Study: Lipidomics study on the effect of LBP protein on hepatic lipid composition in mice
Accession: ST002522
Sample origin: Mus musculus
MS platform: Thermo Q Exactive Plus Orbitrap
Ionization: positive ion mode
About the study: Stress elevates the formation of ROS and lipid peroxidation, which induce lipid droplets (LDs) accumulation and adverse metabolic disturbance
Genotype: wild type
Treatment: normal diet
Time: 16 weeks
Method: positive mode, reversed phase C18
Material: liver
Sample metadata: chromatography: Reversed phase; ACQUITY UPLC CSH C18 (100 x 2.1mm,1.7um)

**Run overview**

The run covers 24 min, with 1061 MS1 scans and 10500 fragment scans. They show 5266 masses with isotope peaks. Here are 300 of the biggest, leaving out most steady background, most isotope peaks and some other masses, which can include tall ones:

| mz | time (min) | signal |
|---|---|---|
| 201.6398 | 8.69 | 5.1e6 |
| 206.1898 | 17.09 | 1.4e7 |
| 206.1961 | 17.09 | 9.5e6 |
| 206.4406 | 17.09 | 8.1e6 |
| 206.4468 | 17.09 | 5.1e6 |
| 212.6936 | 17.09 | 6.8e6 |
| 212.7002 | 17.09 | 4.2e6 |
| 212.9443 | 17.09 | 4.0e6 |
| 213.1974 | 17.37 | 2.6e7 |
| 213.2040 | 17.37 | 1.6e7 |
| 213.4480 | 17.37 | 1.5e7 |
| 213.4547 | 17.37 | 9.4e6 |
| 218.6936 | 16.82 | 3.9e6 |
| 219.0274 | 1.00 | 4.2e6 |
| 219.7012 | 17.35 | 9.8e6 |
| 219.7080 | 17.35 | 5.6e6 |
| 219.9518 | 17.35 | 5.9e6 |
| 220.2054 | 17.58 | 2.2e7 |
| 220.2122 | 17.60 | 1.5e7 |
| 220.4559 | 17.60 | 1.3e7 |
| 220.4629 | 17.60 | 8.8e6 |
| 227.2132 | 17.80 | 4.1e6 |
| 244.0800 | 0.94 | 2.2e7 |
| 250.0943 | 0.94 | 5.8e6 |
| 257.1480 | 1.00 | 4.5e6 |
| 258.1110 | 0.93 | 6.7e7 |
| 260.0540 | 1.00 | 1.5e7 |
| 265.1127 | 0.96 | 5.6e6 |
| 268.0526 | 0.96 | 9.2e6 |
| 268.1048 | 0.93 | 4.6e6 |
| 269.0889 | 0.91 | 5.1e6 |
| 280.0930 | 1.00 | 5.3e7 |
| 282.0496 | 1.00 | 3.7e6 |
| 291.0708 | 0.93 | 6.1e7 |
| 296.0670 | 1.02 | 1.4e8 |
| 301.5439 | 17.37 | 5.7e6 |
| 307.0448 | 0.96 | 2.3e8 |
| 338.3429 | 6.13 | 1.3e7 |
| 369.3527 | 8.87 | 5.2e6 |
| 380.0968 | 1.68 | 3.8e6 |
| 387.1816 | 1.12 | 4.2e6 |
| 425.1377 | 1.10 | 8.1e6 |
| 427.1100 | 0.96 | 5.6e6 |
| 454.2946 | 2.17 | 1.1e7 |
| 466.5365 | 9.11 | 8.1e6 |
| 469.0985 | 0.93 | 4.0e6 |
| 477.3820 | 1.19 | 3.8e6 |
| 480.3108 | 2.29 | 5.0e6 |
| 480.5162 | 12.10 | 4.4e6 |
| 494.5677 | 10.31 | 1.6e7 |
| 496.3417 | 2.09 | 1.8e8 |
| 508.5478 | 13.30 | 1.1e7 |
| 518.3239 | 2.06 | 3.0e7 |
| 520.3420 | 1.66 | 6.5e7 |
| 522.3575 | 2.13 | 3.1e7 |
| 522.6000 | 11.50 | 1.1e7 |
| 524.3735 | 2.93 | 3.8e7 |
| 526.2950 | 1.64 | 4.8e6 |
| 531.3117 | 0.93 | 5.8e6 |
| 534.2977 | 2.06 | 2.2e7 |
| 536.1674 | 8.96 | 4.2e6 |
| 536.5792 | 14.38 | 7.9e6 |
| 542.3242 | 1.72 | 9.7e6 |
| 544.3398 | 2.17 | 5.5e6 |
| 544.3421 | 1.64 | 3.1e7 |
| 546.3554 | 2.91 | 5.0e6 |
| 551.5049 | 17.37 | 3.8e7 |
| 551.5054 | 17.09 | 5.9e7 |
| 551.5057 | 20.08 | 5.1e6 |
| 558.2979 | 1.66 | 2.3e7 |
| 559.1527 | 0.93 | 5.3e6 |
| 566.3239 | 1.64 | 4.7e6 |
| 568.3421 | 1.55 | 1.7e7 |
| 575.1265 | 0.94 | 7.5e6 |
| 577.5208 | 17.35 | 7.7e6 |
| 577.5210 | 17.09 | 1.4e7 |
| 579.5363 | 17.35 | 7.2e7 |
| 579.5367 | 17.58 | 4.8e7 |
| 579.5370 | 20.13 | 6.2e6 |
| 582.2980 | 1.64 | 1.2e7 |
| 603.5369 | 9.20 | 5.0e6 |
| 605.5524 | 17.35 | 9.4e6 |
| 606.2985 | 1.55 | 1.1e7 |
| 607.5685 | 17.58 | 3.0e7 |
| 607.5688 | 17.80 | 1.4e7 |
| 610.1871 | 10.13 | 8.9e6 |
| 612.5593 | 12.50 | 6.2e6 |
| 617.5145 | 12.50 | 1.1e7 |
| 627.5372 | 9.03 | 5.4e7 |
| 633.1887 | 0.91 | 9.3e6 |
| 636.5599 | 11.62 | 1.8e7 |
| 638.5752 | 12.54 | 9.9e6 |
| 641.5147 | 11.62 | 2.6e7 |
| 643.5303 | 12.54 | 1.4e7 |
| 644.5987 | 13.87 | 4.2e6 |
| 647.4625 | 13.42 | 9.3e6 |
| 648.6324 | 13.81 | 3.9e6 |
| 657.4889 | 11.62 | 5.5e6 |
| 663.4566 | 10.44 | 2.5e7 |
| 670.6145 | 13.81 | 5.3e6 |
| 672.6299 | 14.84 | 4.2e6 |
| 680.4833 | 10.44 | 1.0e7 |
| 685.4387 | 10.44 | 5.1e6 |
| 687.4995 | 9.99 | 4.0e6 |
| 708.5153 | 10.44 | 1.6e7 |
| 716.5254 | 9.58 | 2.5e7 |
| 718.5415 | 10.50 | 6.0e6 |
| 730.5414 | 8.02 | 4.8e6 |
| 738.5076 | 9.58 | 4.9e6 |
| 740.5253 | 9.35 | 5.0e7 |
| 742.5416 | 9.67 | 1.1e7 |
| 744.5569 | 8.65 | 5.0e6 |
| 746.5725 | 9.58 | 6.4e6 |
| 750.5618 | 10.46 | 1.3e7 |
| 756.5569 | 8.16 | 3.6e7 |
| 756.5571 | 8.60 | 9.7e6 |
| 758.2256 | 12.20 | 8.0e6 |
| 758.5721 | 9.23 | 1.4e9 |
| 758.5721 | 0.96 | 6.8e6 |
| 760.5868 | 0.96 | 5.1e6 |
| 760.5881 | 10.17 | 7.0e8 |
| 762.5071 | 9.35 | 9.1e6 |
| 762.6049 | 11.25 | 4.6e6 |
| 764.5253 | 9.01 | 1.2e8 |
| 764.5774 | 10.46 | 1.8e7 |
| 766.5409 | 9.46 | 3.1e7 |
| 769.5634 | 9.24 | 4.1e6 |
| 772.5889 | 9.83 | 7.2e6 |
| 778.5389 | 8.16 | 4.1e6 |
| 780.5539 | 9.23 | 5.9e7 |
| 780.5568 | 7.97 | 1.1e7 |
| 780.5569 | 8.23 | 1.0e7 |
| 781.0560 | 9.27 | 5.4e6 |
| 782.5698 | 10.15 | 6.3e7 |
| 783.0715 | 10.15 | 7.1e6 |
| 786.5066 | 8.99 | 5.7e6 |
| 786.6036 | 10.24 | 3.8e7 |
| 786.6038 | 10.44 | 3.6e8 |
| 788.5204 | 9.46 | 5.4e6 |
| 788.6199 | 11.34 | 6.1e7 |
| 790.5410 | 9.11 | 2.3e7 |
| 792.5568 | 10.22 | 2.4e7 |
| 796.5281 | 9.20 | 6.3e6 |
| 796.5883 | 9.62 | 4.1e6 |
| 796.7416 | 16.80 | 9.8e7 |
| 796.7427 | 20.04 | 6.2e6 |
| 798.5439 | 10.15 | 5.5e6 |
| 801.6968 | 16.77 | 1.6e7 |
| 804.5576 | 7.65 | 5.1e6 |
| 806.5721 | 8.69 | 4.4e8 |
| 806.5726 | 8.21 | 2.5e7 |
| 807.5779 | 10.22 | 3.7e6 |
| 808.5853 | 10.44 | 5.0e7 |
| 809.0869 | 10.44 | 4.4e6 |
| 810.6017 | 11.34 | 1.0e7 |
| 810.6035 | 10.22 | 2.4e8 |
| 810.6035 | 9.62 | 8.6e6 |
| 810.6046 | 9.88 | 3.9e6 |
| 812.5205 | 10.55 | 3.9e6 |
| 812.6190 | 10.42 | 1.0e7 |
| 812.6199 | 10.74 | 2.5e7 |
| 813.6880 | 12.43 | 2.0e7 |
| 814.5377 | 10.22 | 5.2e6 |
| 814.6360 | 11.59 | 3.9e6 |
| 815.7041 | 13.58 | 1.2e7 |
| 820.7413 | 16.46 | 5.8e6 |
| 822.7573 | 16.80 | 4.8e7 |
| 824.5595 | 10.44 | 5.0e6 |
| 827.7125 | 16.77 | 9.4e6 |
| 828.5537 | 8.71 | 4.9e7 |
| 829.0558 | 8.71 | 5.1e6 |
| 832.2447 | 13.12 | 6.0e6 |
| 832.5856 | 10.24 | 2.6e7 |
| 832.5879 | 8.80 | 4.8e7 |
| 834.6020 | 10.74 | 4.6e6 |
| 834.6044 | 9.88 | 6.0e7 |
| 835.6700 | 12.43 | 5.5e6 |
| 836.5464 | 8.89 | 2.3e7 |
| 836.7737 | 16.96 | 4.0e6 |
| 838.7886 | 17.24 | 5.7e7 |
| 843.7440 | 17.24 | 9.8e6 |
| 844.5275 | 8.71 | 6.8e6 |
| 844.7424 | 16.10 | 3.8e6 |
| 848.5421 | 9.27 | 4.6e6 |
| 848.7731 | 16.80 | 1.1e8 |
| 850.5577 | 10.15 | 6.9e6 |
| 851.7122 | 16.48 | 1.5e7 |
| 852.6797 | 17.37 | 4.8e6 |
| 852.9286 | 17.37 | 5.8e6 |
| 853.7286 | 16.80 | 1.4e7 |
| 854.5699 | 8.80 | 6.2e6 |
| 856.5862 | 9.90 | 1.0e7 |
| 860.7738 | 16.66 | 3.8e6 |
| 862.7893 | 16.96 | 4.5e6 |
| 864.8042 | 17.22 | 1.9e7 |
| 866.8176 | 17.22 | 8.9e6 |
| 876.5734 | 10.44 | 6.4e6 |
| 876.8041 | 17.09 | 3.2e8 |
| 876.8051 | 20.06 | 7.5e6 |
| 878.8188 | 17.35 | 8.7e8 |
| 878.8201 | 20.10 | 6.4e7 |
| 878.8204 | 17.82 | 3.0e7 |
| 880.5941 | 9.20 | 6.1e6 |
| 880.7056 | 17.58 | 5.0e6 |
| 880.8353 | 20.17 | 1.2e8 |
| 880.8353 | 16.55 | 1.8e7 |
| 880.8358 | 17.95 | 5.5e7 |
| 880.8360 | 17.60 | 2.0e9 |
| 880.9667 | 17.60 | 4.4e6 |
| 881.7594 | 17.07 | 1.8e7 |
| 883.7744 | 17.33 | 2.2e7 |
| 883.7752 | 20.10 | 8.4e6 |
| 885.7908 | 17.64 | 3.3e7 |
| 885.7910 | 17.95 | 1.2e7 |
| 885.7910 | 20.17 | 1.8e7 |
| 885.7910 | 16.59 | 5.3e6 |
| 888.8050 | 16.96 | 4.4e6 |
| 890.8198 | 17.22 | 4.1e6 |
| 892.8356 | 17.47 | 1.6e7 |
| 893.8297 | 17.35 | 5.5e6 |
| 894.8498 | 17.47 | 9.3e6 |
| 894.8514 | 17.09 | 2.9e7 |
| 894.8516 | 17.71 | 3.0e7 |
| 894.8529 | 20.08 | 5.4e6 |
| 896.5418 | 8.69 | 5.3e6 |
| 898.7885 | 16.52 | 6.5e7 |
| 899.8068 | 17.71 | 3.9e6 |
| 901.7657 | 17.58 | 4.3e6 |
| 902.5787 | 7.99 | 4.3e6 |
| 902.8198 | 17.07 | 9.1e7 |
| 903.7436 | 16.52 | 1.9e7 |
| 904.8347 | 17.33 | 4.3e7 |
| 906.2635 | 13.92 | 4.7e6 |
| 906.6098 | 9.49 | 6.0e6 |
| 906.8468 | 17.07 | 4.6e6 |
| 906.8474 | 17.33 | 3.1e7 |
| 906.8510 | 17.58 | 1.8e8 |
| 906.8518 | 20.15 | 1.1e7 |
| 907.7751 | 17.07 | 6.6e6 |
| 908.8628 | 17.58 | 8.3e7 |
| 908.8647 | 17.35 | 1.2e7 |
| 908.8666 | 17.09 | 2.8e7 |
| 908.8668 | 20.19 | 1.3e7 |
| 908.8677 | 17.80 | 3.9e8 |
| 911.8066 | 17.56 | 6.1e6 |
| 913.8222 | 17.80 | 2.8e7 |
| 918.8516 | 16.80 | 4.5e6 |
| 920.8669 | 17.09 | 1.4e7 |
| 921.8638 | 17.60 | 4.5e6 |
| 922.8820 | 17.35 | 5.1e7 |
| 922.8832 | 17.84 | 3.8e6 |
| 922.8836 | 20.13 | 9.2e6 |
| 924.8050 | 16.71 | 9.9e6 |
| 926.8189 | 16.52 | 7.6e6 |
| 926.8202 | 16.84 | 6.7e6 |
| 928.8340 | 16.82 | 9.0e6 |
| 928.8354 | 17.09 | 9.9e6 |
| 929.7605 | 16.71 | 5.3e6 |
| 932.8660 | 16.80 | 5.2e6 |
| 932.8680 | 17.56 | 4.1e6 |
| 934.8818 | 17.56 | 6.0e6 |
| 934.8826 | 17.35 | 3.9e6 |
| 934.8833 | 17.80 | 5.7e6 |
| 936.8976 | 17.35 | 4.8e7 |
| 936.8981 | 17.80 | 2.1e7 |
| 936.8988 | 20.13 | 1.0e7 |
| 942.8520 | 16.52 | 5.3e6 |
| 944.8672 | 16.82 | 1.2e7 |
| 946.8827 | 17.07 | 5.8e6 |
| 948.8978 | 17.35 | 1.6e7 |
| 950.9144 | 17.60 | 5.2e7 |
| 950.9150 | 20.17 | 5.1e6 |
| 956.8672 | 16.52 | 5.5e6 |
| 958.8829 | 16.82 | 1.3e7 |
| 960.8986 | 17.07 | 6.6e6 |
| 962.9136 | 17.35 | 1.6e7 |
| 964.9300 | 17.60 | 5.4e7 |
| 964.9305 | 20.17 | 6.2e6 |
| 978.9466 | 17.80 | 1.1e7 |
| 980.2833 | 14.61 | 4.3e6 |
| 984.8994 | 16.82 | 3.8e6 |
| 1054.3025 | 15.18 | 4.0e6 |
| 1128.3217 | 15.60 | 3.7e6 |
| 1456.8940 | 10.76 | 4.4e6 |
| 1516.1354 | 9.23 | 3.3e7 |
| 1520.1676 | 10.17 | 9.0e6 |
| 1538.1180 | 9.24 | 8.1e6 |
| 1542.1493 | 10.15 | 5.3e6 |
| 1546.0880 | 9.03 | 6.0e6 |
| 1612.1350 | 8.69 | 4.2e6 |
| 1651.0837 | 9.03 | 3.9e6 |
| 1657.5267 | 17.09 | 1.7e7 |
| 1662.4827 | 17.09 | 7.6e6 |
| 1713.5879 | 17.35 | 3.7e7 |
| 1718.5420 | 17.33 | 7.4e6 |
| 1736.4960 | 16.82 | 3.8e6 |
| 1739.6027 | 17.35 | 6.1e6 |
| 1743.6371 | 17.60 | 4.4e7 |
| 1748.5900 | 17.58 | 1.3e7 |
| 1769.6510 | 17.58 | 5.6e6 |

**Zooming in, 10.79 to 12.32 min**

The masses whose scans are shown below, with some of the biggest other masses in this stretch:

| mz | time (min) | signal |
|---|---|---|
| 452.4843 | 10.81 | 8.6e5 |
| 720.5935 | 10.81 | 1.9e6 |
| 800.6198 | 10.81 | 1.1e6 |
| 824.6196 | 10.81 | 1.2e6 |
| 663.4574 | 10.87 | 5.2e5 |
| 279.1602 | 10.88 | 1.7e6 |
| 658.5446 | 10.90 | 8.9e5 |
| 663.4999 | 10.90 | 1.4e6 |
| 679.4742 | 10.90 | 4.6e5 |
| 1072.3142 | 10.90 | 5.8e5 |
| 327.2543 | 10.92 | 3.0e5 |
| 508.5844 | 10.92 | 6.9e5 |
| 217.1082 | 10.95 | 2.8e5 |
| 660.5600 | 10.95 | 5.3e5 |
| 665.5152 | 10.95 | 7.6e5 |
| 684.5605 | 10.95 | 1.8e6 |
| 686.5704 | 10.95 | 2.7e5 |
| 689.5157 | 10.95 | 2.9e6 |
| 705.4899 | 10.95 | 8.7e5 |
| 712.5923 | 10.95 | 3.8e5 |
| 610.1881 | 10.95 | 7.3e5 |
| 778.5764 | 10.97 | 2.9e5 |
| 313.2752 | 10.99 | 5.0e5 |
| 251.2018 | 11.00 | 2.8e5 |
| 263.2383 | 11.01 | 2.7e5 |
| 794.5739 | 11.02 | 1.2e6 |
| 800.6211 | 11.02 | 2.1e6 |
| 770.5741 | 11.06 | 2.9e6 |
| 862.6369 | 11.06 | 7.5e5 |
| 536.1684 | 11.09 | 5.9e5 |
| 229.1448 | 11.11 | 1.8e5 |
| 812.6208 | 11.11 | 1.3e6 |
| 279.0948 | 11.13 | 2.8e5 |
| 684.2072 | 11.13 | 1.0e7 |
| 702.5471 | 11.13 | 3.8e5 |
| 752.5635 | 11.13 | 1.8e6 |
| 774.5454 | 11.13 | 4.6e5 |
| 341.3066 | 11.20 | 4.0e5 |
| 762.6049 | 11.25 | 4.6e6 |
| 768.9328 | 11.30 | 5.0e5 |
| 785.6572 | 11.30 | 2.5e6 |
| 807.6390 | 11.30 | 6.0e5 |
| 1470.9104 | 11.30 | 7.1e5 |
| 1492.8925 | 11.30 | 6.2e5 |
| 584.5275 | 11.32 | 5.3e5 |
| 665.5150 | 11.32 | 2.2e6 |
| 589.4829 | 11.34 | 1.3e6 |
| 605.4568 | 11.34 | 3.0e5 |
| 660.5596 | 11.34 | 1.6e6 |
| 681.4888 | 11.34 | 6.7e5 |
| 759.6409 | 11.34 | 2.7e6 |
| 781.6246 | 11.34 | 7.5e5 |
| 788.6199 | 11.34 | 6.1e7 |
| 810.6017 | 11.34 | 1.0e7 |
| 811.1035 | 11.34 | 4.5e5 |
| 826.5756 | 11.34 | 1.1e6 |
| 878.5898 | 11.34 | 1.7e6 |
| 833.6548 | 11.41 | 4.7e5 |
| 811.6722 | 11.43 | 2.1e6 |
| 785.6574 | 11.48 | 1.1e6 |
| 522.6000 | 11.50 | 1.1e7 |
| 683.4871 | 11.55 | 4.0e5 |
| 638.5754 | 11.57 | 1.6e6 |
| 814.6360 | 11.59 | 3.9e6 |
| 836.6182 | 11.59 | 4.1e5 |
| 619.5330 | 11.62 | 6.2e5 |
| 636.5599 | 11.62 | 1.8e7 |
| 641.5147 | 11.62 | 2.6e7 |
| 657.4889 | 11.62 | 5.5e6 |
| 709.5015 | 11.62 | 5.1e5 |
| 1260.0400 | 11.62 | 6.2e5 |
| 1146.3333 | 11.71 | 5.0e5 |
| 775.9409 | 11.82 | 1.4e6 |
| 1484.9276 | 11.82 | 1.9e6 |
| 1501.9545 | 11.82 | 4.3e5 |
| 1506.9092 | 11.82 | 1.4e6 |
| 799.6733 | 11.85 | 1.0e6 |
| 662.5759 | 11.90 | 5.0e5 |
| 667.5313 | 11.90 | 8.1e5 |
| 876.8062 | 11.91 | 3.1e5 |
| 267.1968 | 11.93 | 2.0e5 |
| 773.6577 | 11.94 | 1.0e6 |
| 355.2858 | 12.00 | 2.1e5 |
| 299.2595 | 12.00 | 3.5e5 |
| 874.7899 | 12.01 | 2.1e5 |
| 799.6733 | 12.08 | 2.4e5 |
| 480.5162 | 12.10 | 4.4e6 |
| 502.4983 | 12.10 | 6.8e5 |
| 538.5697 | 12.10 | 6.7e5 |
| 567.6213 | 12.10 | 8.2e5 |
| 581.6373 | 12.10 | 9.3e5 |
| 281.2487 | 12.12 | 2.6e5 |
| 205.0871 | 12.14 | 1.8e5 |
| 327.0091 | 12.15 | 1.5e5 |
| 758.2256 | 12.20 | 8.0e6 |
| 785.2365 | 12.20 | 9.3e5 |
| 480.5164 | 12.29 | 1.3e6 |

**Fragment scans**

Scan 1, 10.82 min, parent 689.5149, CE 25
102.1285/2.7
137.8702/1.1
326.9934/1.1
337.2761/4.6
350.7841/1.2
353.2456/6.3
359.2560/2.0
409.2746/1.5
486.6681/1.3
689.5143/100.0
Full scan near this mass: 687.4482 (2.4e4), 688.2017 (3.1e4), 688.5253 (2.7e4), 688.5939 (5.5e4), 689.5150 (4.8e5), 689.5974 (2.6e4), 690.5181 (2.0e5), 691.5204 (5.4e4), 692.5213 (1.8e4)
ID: Ion formula probably C43H70NaO5+. This scan alone may not settle the call.

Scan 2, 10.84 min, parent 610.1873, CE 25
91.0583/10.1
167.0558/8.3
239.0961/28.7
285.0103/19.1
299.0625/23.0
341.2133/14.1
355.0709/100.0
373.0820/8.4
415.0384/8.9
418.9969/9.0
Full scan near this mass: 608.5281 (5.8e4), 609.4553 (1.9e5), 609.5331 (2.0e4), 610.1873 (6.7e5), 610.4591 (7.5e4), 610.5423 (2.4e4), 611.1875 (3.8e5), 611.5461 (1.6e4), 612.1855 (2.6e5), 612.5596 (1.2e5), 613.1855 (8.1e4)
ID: Reads as siloxane background ion.

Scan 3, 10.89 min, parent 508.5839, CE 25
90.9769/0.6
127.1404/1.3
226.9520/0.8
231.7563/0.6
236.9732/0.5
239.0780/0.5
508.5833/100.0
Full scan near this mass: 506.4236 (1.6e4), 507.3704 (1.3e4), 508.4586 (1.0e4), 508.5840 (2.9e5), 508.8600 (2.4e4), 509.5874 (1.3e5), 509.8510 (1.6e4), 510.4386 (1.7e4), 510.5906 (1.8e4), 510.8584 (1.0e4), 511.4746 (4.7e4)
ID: Reads as inorganic or metal-containing ion.

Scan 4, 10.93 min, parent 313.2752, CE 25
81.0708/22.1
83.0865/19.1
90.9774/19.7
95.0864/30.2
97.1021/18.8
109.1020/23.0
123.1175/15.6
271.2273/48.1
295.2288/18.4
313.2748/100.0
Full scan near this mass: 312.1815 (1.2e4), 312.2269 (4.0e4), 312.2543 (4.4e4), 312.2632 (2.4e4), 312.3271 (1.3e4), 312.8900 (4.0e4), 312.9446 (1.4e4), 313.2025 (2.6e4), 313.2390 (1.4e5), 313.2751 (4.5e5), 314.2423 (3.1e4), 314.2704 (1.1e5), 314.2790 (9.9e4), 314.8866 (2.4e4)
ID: Ion formula C19H37O3+; adduct and structure open. May be an in-source fragment.
Assigned peaks: 81.0708 C6H9+ | 83.0865 C6H11+ | 95.0864 C7H11+ | 97.1021 C7H13+ | 109.1020 C8H13+ | 123.1175 C9H15+ | 313.2748 C19H37O3+ (precursor)

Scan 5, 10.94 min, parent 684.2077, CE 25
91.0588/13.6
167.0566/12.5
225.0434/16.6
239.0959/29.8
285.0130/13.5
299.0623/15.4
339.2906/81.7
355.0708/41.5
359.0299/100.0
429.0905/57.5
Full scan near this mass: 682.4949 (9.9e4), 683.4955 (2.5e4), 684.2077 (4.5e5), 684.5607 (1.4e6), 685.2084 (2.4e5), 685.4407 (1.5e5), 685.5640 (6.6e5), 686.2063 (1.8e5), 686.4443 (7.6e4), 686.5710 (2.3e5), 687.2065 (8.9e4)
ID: Reads as siloxane background ion. The spectrum may be mixed.

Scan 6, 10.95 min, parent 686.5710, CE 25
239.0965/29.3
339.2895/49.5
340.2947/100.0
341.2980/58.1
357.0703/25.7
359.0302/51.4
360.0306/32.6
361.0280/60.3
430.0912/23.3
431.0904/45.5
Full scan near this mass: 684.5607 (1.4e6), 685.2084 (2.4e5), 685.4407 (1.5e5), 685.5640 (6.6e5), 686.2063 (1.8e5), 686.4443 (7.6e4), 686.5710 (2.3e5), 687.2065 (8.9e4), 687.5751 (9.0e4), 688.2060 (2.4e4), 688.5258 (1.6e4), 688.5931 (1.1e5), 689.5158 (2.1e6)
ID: No annotation. The spectrum may be mixed.

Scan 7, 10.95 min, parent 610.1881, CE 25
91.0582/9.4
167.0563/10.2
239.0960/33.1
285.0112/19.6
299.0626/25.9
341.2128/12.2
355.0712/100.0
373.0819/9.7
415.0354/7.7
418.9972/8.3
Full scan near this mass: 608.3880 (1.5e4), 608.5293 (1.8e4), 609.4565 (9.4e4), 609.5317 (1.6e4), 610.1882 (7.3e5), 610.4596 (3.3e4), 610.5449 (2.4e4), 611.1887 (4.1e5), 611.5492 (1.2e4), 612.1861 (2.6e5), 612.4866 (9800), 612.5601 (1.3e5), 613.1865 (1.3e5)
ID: Reads as siloxane background ion.

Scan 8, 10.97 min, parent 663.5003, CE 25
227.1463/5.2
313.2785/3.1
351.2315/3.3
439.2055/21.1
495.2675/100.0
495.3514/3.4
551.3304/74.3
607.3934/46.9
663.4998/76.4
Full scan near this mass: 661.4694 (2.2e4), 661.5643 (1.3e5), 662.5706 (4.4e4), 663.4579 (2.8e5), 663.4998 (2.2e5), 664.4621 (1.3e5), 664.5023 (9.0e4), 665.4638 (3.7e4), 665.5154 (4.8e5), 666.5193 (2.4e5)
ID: Ion formula probably C41H68NaO5+. This scan alone may not settle the call. Some main peaks are unassigned, so the spectrum may be mixed. The spectrum may be mixed.

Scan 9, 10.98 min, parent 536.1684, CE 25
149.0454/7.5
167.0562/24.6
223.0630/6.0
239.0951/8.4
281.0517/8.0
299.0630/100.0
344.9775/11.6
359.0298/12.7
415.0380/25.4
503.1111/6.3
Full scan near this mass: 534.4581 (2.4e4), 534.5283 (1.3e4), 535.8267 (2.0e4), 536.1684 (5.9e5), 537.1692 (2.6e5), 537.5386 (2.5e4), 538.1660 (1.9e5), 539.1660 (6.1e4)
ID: Reads as siloxane background ion.

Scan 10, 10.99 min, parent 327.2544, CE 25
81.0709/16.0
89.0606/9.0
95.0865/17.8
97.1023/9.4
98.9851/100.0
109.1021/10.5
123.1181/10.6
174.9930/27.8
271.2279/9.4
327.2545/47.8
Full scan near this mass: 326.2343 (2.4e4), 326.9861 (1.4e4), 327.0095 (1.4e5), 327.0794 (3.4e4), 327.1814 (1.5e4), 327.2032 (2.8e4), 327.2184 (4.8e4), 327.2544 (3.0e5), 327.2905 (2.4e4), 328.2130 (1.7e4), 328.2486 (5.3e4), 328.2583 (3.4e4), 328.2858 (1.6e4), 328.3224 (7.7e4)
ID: Ion formula C19H35O4+; adduct and structure open. This scan alone may not settle the call. The spectrum may be mixed.

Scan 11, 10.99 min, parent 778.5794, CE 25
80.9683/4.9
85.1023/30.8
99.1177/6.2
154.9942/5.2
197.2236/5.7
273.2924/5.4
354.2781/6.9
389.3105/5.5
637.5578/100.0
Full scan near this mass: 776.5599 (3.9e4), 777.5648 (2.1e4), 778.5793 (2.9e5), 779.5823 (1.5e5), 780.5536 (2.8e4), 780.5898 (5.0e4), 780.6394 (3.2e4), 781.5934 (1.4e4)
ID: Ion formula C45H81NO7P+; adduct and structure open.

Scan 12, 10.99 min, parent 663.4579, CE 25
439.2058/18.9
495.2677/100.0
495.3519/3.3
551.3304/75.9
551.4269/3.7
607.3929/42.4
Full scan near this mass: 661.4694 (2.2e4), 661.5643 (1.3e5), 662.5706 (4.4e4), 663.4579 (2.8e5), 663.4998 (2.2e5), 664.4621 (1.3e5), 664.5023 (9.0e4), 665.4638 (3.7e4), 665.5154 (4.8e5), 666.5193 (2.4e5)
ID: Tentatively Tris(2,4-di-tert-butylphenyl)phosphate, CC(C)(C)c1ccc(OP(=O)(Oc2ccc(C(C)(C)C)cc2C(C)(C)C)Oc2ccc(C(C)(C)C)cc2C(C)(C)C)c(C(C)(C)C)c1 (C42H63O4P, [M+H]+).

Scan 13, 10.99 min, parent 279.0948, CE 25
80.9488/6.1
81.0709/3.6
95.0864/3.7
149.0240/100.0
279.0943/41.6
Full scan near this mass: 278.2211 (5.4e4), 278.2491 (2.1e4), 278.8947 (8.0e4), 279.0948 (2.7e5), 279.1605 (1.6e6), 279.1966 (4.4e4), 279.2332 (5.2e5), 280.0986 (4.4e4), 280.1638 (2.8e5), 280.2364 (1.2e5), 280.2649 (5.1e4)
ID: Ion formula C18H16OP+; adduct and structure open. Some main peaks are unassigned, so the spectrum may be mixed. The spectrum may be mixed.

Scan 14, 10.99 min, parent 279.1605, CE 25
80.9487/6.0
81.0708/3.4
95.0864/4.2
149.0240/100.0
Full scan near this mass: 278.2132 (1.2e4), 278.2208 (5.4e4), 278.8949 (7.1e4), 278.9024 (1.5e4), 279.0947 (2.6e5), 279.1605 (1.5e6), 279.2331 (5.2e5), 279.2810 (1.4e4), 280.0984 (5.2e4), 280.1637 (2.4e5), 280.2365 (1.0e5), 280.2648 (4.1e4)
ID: Likely formula C16H22O4 ([M+H]+, ion C16H23O4+). Likely class: Benzene and substituted derivatives.
Assigned peaks: 95.0864 C7H11+ | 149.0240 C8H5O3+

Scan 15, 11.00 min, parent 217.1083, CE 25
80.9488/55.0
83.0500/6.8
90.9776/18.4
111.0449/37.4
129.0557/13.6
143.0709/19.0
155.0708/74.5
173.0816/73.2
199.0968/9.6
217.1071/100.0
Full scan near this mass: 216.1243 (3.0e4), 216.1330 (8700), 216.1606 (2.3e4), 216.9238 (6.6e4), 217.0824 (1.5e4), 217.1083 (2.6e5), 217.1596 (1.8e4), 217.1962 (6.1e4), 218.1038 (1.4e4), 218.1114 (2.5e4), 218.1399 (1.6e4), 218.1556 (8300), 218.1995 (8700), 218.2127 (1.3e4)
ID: Fragments with one fitting formula: 129.0557 C6H9O3+, 111.0449 C6H7O2+, 83.0500 C5H7O+.

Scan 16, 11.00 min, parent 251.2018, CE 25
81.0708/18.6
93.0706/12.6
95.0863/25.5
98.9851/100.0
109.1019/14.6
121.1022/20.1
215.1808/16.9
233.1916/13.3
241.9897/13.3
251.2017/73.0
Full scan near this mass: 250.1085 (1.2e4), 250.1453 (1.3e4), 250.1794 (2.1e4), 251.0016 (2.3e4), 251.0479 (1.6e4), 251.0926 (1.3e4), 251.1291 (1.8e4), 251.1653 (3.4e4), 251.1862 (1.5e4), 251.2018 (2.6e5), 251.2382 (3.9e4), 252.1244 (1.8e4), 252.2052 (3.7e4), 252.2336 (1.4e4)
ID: Ion formula C16H27O2+; adduct and structure open.
Assigned peaks: 81.0708 C6H9+ | 93.0706 C7H9+ | 95.0863 C7H11+ | 109.1019 C8H13+ | 121.1022 C9H13+ | 215.1808 C16H23+ | 233.1916 C16H25O+ | 251.2017 C16H27O2+ (precursor)

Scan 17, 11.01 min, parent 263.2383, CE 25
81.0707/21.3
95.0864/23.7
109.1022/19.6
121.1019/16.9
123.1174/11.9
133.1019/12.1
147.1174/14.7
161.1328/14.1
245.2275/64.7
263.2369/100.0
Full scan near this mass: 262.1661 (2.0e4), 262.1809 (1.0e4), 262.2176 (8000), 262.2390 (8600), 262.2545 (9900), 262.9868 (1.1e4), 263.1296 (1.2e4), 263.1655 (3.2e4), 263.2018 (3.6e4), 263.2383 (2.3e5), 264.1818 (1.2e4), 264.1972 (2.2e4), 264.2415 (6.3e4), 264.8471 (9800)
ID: Mass differences fit H2O to 245.2275. Tentative formulas, best first: C18H31O+ 0.96. If C18H31O+: fragments: 245.2275 C18H29+, 147.1174 C11H15+, 133.1019 C10H13+, 123.1174 C9H15+, 121.1019 C9H13+, 109.1022 C8H13+, 95.0864 C7H11+, 81.0707 C6H9+.

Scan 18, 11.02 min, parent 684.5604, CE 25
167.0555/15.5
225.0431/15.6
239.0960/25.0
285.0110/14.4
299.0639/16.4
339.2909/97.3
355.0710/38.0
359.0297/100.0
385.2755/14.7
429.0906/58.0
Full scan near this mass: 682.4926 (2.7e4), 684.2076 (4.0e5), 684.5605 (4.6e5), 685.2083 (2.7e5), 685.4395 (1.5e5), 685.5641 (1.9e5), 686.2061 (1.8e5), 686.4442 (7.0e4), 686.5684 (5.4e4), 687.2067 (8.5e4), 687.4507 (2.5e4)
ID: This mass peaks at the same time as that of scan 1, and the two masses fit one molecule, C43H70O5, as [M+Na]+ there and [M+NH4]+ here. The ion is then C43H74NO5+.

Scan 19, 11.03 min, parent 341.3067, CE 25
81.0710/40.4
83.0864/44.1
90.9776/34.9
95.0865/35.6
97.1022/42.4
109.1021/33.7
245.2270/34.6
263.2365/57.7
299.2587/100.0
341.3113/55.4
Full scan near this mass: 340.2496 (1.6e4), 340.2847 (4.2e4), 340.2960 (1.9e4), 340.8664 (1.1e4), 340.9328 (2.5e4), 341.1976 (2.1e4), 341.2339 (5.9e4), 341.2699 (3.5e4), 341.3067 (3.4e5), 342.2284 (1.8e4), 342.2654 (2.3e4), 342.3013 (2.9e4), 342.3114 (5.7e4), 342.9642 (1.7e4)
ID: Fragments with one fitting formula: 109.1021 C8H13+, 97.1022 C7H13+, 95.0865 C7H11+, 83.0864 C6H11+, 81.0710 C6H9+.

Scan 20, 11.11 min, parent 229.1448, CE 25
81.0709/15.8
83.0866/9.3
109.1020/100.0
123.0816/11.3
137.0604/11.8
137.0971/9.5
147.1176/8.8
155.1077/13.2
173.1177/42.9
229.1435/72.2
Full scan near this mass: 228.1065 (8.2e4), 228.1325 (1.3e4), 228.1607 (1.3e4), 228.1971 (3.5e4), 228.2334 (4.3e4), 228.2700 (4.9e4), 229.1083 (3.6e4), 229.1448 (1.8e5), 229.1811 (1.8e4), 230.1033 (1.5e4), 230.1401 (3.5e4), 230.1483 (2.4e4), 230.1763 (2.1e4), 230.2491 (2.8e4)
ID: Fragments with one fitting formula: 155.1077 C9H15O2+, 137.0971 C9H13O+, 123.0816 C8H11O+, 109.1020 C8H13+, 83.0866 C6H11+, 81.0709 C6H9+.

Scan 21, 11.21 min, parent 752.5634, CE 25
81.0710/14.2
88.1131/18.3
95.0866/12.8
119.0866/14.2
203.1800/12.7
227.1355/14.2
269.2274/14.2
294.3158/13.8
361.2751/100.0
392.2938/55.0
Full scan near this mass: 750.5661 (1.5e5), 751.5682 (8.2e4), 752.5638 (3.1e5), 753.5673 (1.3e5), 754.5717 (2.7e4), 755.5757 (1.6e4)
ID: Ion formula C43H79NO7P+; adduct and structure open. Likely class: Glycerophospholipids.
Assigned peaks: 81.0710 C6H9+ | 88.1131 C5H14N+ | 95.0866 C7H11+ | 119.0866 C9H11+ | 392.2938 C24H40O4+•

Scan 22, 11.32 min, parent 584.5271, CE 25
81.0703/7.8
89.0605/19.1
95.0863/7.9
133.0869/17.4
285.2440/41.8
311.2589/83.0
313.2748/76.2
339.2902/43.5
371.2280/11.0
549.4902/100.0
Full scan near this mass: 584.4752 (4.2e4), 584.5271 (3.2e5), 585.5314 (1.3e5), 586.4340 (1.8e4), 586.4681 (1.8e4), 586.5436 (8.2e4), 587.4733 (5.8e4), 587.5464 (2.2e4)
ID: DG 32:1, C35H66O5, [M+NH4]+; diacylglycerol by its class-specific fragments. Sum composition; the individual chains are not resolved.
Assigned peaks: 81.0703 C6H9+ | 95.0863 C7H11+ | 285.2440 C17H33O3+ | 549.4902 C35H65O4+

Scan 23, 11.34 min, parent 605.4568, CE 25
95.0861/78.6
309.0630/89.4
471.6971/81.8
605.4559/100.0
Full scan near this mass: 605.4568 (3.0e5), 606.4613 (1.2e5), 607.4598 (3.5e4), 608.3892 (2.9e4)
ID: Elutes with scan 22, and the two masses fit one molecule, C35H66O5, as [M+NH4]+ there and [M+K]+ here. So this ion is probably C35H66KO5+.

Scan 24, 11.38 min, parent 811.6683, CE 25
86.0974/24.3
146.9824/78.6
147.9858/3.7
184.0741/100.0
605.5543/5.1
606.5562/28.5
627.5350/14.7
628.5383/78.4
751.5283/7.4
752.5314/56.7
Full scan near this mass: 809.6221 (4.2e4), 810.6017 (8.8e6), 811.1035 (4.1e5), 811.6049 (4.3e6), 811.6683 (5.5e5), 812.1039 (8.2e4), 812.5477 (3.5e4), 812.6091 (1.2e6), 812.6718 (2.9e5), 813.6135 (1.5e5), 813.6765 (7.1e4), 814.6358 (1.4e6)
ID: Probably SM 42:3;O2, C47H91N2O6P, as [M+H]+. The spectrum may be mixed.

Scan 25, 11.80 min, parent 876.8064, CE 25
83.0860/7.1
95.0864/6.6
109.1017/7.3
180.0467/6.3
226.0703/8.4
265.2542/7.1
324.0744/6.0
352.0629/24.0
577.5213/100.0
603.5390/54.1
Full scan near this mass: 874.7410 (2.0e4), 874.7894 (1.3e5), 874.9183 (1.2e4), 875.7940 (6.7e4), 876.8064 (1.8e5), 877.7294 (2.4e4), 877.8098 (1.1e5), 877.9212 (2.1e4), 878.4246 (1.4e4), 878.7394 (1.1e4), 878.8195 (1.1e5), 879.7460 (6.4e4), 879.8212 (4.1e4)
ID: Ion formula C55H106NO6+; adduct and structure open.

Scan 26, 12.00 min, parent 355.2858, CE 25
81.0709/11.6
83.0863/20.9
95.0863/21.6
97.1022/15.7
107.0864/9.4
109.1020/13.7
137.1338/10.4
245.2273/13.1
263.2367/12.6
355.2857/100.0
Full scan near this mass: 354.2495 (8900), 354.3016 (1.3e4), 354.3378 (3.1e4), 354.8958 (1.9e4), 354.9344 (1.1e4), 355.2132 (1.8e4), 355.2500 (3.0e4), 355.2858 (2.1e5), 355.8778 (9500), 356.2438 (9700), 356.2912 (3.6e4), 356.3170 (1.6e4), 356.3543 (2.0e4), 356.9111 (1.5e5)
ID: Ion formula C21H39O4+; adduct and structure open.
Assigned peaks: 81.0709 C6H9+ | 83.0863 C6H11+ | 95.0863 C7H11+ | 97.1022 C7H13+ | 107.0864 C8H11+ | 109.1020 C8H13+ | 137.1338 C10H17+ | 355.2857 C21H39O4+ (precursor)

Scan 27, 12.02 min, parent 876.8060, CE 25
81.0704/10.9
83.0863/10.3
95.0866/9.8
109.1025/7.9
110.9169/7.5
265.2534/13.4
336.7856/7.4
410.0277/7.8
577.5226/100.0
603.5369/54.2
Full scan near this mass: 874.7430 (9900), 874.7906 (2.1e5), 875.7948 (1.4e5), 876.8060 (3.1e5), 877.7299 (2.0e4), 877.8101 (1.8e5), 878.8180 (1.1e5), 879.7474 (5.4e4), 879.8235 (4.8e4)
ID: [M+NH4]+ of TG 52:2, C55H102O6 (rule-based lipid annotation).
Assigned peaks: 81.0704 C6H9+ | 83.0863 C6H11+ | 95.0866 C7H11+ | 109.1025 C8H13+ | 577.5226 C37H69O4+

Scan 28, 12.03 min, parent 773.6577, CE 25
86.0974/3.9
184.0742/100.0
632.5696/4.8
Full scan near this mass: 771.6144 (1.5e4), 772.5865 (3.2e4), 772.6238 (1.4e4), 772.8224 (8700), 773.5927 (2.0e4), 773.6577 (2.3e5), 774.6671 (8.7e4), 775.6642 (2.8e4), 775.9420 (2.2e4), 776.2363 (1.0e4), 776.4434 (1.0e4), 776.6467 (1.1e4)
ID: [M+H]+ of SM 39:1;O2, C44H89N2O6P (rule-based lipid annotation).
Assigned peaks: 184.0742 C5H15NO4P+

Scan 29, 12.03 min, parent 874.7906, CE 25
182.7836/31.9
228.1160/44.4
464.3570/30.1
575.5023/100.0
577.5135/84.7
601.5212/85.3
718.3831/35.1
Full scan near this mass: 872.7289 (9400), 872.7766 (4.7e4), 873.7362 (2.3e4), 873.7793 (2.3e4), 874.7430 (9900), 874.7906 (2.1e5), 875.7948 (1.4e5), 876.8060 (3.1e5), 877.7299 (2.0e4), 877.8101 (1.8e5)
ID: Ion formula C55H104NO6+; adduct and structure open.

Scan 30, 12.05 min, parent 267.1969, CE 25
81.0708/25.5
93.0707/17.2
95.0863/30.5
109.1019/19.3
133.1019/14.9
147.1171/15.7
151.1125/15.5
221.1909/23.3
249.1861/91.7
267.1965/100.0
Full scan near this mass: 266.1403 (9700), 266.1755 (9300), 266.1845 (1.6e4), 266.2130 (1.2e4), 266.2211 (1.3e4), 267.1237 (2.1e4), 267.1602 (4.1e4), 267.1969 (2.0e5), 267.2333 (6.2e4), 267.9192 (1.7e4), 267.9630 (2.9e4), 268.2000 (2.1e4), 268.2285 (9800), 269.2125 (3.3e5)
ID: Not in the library, but it fragments like FA 18:2;O offset by -30.0470 = -C2H6. That gives C16H26O3 ([M+H]+). The scaffold is a hypothesis.
Assigned peaks: 81.0708 C6H9+ | 93.0707 C7H9+ | 95.0863 C7H11+ | 109.1019 C8H13+ | 133.1019 C10H13+ | 147.1171 C11H15+ | 151.1125 C10H15O+ | 221.1909 C15H25O+ | 249.1861 C16H25O2+ | 267.1965 C16H27O3+ (precursor)

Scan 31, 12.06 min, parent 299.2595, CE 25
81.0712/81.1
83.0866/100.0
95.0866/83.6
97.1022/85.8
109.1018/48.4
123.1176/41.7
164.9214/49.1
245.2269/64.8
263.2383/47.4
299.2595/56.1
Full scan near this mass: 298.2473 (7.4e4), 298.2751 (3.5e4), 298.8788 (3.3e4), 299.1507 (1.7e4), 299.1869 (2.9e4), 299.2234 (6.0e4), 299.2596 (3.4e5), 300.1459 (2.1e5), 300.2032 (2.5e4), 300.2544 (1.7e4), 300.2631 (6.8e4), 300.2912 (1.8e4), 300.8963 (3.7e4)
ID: Ion formula C18H35O3+; adduct and structure open.
Assigned peaks: 81.0712 C6H9+ | 83.0866 C6H11+ | 95.0866 C7H11+ | 97.1022 C7H13+ | 109.1018 C8H13+ | 123.1176 C9H15+ | 263.2383 C18H31O+ | 299.2595 C18H35O3+ (precursor)

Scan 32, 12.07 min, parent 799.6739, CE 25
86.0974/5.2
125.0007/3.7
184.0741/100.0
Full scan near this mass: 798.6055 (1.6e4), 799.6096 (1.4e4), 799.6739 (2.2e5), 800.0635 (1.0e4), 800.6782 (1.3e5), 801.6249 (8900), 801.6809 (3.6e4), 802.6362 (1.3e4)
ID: Level 3: SM 41:2;O2 | C46H91N2O6P | [M+H]+.
Assigned peaks: 86.0974 C5H12N+ | 184.0741 C5H15NO4P+

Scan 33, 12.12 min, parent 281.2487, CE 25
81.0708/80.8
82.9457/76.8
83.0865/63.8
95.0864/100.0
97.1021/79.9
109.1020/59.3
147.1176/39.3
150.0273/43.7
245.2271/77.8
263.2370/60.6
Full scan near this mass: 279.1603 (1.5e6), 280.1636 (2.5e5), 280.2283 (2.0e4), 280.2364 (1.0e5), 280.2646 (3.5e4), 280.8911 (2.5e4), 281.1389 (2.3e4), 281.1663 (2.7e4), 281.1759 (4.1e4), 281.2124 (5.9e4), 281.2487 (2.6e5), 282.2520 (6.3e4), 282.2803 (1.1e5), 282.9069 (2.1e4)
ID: Ion formula C18H33O2+; adduct and structure open. Likely class: Fatty Acyls.
Assigned peaks: 81.0708 C6H9+ | 83.0865 C6H11+ | 95.0864 C7H11+ | 97.1021 C7H13+ | 109.1020 C8H13+ | 147.1176 C11H15+

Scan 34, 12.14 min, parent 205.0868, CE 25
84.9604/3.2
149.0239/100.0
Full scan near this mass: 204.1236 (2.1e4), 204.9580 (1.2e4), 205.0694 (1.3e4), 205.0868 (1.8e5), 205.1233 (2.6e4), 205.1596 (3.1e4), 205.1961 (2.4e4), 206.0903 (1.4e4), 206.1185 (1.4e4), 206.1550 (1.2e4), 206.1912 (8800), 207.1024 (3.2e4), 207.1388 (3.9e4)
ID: Ion formula C12H13O3+; adduct and structure open.
Ranked candidates for C12H14O4 [M+H-H2O]+: 27% Diethyl phthalate, CCOC(=O)c1ccccc1C(=O)OCC | 73% none of these
Assigned peaks: 149.0239 C8H5O3+

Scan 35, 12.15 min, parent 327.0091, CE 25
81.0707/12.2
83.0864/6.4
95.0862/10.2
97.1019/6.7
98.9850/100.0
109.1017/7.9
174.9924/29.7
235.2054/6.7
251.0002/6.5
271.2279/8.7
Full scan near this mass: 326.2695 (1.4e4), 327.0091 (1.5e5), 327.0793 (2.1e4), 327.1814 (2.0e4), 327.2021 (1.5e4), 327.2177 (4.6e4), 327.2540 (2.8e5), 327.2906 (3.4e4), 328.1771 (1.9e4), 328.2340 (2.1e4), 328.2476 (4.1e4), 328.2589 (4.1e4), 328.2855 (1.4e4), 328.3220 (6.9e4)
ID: Ion formula C9H19Cl3O4P+; adduct and structure open. Likely class: Organic phosphoric acids and derivatives.
Assigned peaks: 81.0707 C6H9+ | 83.0864 C6H11+ | 95.0862 C7H11+ | 97.1019 C7H13+ | 109.1017 C8H13+

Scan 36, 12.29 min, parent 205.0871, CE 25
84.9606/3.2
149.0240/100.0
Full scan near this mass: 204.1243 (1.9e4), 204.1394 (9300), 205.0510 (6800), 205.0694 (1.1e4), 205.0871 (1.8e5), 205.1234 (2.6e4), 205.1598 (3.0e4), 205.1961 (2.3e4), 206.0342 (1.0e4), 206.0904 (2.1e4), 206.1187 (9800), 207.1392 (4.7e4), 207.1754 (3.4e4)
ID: Likely Monobutyl phthalate, CCCCOC(=O)c1ccccc1C(=O)O or a close isomer (C12H14O4, [M+H-H2O]+). Likely class: Benzene and substituted derivatives.
Ranked candidates for C12H14O4 [M+H-H2O]+: 40% Monobutyl phthalate, CCCCOC(=O)c1ccccc1C(=O)O | 60% none of these
Assigned peaks: 149.0240 C8H5O3+

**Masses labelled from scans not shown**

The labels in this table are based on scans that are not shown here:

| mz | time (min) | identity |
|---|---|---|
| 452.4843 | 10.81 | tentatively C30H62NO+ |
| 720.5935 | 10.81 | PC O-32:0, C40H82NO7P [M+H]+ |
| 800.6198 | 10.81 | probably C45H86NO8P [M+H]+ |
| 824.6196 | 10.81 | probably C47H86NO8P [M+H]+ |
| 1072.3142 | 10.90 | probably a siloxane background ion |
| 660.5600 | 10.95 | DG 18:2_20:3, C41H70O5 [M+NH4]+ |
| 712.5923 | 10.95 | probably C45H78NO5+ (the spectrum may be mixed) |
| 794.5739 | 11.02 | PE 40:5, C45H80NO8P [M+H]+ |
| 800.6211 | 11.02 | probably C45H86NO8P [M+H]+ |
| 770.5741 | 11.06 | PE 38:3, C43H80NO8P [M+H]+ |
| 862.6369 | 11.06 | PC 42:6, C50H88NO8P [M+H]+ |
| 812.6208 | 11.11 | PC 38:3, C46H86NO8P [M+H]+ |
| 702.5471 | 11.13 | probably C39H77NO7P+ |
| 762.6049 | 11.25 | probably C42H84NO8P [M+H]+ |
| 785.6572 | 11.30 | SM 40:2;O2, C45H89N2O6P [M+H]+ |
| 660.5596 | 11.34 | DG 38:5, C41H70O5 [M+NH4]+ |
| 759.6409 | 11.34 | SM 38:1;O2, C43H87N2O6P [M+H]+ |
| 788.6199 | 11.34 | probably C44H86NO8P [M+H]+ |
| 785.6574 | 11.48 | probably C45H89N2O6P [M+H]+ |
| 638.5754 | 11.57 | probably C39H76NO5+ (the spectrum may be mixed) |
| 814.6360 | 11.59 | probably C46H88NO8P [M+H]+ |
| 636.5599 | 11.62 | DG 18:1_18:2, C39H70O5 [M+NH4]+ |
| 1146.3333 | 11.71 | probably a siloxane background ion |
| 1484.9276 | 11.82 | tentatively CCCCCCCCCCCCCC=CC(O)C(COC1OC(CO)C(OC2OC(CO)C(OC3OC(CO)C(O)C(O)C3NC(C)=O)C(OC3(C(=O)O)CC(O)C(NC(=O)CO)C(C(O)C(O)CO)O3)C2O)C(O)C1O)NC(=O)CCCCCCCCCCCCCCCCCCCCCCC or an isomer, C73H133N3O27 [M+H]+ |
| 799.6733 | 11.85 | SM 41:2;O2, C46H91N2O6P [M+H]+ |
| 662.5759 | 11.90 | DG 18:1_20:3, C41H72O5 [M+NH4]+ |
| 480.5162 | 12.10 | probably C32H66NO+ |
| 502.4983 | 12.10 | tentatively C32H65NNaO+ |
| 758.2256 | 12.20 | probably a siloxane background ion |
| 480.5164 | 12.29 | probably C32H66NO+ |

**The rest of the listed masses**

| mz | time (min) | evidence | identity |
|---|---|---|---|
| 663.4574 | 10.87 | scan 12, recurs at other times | tentatively Tris(2,4-di-tert-butylphenyl)phosphate, C42H63O4P [M+H]+, usually a lab contaminant (perhaps background, or a peak's tail) |
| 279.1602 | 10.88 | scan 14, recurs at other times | probably C16H22O4 [M+H]+ (perhaps background, or a peak's tail) |
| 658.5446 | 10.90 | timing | probably [M+NH4]+ of the molecule that gives 663.4999 (tentatively C41H68O5) |
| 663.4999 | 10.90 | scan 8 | tentatively C41H68NaO5+ (the spectrum may be mixed), which with 658.5446 and 679.4742 fits [M+Na]+ of C41H68O5 |
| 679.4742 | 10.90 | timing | probably [M+K]+ of the molecule that gives 663.4999 (tentatively C41H68O5) |
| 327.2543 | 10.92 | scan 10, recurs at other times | probably C19H35O4+ (the spectrum may be mixed) (perhaps background, or a peak's tail) |
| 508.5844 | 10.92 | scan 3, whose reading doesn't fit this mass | unlabelled |
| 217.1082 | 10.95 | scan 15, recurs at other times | unlabelled (perhaps background, or a peak's tail) |
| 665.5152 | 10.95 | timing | probably [M+Na]+ of the molecule that gives 660.5600 (DG 18:2_20:3) |
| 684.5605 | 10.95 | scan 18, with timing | probably [M+NH4]+ of the molecule that gives 689.5157 (tentatively C43H70O5) |
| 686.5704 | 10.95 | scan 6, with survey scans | probably an isotope peak of 684.5605 |
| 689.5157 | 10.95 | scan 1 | tentatively C43H70NaO5+, which with 684.5605 and 705.4899 fits [M+Na]+ of C43H70O5 |
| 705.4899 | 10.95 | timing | probably [M+K]+ of the molecule that gives 689.5157 (tentatively C43H70O5) |
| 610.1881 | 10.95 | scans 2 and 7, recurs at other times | probably a siloxane background ion (perhaps background, or a peak's tail) |
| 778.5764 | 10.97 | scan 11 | probably C45H81NO7P+ |
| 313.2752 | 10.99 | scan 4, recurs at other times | C19H37O3+ (perhaps background, or a peak's tail) |
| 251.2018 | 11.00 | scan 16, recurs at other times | C16H27O2+ (perhaps background, or a peak's tail) |
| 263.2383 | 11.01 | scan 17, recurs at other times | unlabelled (perhaps background, or a peak's tail) |
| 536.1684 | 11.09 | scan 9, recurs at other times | probably a siloxane background ion (perhaps background, or a peak's tail) |
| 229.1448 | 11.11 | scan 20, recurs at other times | unlabelled (perhaps background, or a peak's tail) |
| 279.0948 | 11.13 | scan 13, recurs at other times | probably C18H16OP+ (the spectrum may be mixed) (perhaps background, or a peak's tail) |
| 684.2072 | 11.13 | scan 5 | probably a siloxane background ion |
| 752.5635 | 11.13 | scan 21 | C43H79NO7P+ |
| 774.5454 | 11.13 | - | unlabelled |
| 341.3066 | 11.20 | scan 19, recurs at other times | unlabelled (perhaps background, or a peak's tail) |
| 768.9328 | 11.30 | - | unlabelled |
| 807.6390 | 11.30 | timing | probably [M+Na]+ of the molecule that gives 785.6572 (SM 40:2;O2) |
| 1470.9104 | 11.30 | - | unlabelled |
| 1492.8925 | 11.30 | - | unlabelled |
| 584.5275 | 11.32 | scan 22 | DG 32:1, C35H66O5 [M+NH4]+ |
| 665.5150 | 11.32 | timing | probably [M+Na]+ of the molecule that gives 660.5596 (DG 38:5) |
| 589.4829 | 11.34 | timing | probably [M+Na]+ of the molecule that gives 584.5275 (DG 32:1) |
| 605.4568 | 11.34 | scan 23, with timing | probably [M+K]+ of the molecule that gives 584.5275 (DG 32:1) |
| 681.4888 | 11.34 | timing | probably [M+K]+ of the molecule that gives 660.5596 (DG 38:5) |
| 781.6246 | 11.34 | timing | probably [M+Na]+ of the molecule that gives 759.6409 (SM 38:1;O2) |
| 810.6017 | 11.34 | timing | probably [M+Na]+ of the molecule that gives 788.6199 (C44H86NO8P) |
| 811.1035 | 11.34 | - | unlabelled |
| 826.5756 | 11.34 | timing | probably [M+K]+ of the molecule that gives 788.6199 (C44H86NO8P) |
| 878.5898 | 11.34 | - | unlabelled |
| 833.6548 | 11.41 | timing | probably [M+Na]+ of the molecule that gives 811.6722 (likely SM 42:3;O2) |
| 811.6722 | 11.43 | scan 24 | likely SM 42:3;O2, C47H91N2O6P [M+H]+ (the spectrum may be mixed) |
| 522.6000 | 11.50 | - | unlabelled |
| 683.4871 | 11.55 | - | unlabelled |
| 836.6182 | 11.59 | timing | probably [M+Na]+ of the molecule that gives 814.6360 (C46H88NO8P) |
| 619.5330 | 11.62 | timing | probably [M+H]+ of the molecule that gives 636.5599 (DG 18:1_18:2) |
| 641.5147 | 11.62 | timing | probably [M+Na]+ of the molecule that gives 636.5599 (DG 18:1_18:2) |
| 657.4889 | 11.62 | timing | probably [M+K]+ of the molecule that gives 636.5599 (DG 18:1_18:2) |
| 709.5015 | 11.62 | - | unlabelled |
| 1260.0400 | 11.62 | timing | probably [2M+Na]+ of the molecule that gives 636.5599 (DG 18:1_18:2) |
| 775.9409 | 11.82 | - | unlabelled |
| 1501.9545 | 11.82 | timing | probably [M+NH4]+ of the molecule that gives 1484.9276 (C73H133N3O27) |
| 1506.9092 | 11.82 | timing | probably [M+Na]+ of the molecule that gives 1484.9276 (C73H133N3O27) |
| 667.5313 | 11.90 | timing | probably [M+Na]+ of the molecule that gives 662.5759 (DG 18:1_20:3) |
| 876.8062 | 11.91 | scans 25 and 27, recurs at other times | TG 52:2, C55H102O6 [M+NH4]+ (perhaps background, or a peak's tail) |
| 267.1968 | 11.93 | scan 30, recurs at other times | probably C16H26O3 [M+H]+ (perhaps background, or a peak's tail) |
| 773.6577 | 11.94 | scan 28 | SM 39:1;O2, C44H89N2O6P [M+H]+ |
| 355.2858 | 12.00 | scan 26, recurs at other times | C21H39O4+ (perhaps background, or a peak's tail) |
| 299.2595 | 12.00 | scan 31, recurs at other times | C18H35O3+ (perhaps background, or a peak's tail) |
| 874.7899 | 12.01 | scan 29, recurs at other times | probably C55H104NO6+ (perhaps background, or a peak's tail) |
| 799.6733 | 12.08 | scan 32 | SM 41:2;O2, C46H91N2O6P [M+H]+ |
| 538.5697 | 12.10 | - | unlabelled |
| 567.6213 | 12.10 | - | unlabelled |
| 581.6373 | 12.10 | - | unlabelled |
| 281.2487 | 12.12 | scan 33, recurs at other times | C18H33O2+ (perhaps background, or a peak's tail) |
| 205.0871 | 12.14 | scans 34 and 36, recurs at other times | likely Monobutyl phthalate or an isomer, C12H14O4 [M+H-H2O]+, usually a lab contaminant (perhaps background, or a peak's tail) |
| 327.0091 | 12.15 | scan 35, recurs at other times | C9H19Cl3O4P+ (perhaps background, or a peak's tail) |
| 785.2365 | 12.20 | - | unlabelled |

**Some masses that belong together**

- At 10.90 min, 3 masses probably come from one molecule, C41H68O5: 663.4999 [M+Na]+, 658.5446 [M+NH4]+ and 679.4742 [M+K]+.
- At 10.95 min, 2 masses probably come from one molecule, DG 18:2_20:3 (C41H70O5): 660.5600 [M+NH4]+ and 665.5152 [M+Na]+.
- At 10.95 min, 3 masses probably come from one molecule, C43H70O5: 689.5157 [M+Na]+, 684.5605 [M+NH4]+ and 705.4899 [M+K]+.
- At 11.30 min, 2 masses probably come from one molecule, SM 40:2;O2 (C45H89N2O6P): 785.6572 [M+H]+ and 807.6390 [M+Na]+.
- At 11.32 min, 3 masses probably come from one molecule, DG 32:1 (C35H66O5): 584.5275 [M+NH4]+, 589.4829 [M+Na]+ and 605.4568 [M+K]+.
- At 11.34 min, 2 masses probably come from one molecule, SM 38:1;O2 (C43H87N2O6P): 759.6409 [M+H]+ and 781.6246 [M+Na]+.
- At 11.34 min, 3 masses probably come from one molecule, DG 38:5 (C41H70O5): 660.5596 [M+NH4]+, 665.5150 [M+Na]+ and 681.4888 [M+K]+.
- At 11.34 min, 3 masses probably come from one molecule, C44H86NO8P: 788.6199 [M+H]+, 810.6017 [M+Na]+ and 826.5756 [M+K]+.
- At 11.43 min, 2 masses probably come from one molecule, likely SM 42:3;O2 (C47H91N2O6P): 811.6722 [M+H]+ and 833.6548 [M+Na]+.
- At 11.59 min, 2 masses probably come from one molecule, C46H88NO8P: 814.6360 [M+H]+ and 836.6182 [M+Na]+.
- At 11.62 min, 5 masses probably come from one molecule, DG 18:1_18:2 (C39H70O5): 636.5599 [M+NH4]+, 619.5330 [M+H]+, 641.5147 [M+Na]+, 657.4889 [M+K]+ and 1260.0400 [2M+Na]+.
- At 11.82 min, 3 masses probably come from one molecule, tentatively CCCCCCCCCCCCCC=CC(O)C(COC1OC(CO)C(OC2OC(CO)C(OC3OC(CO)C(O)C(O)C3NC(C)=O)C(OC3(C(=O)O)CC(O)C(NC(=O)CO)C(C(O)C(O)CO)O3)C2O)C(O)C1O)NC(=O)CCCCCCCCCCCCCCCCCCCCCCC or an isomer (C73H133N3O27): 1484.9276 [M+H]+, 1506.9092 [M+Na]+ and 1501.9545 [M+NH4]+.
- At 11.90 min, 2 masses probably come from one molecule, DG 18:1_20:3 (C41H72O5): 662.5759 [M+NH4]+ and 667.5313 [M+Na]+.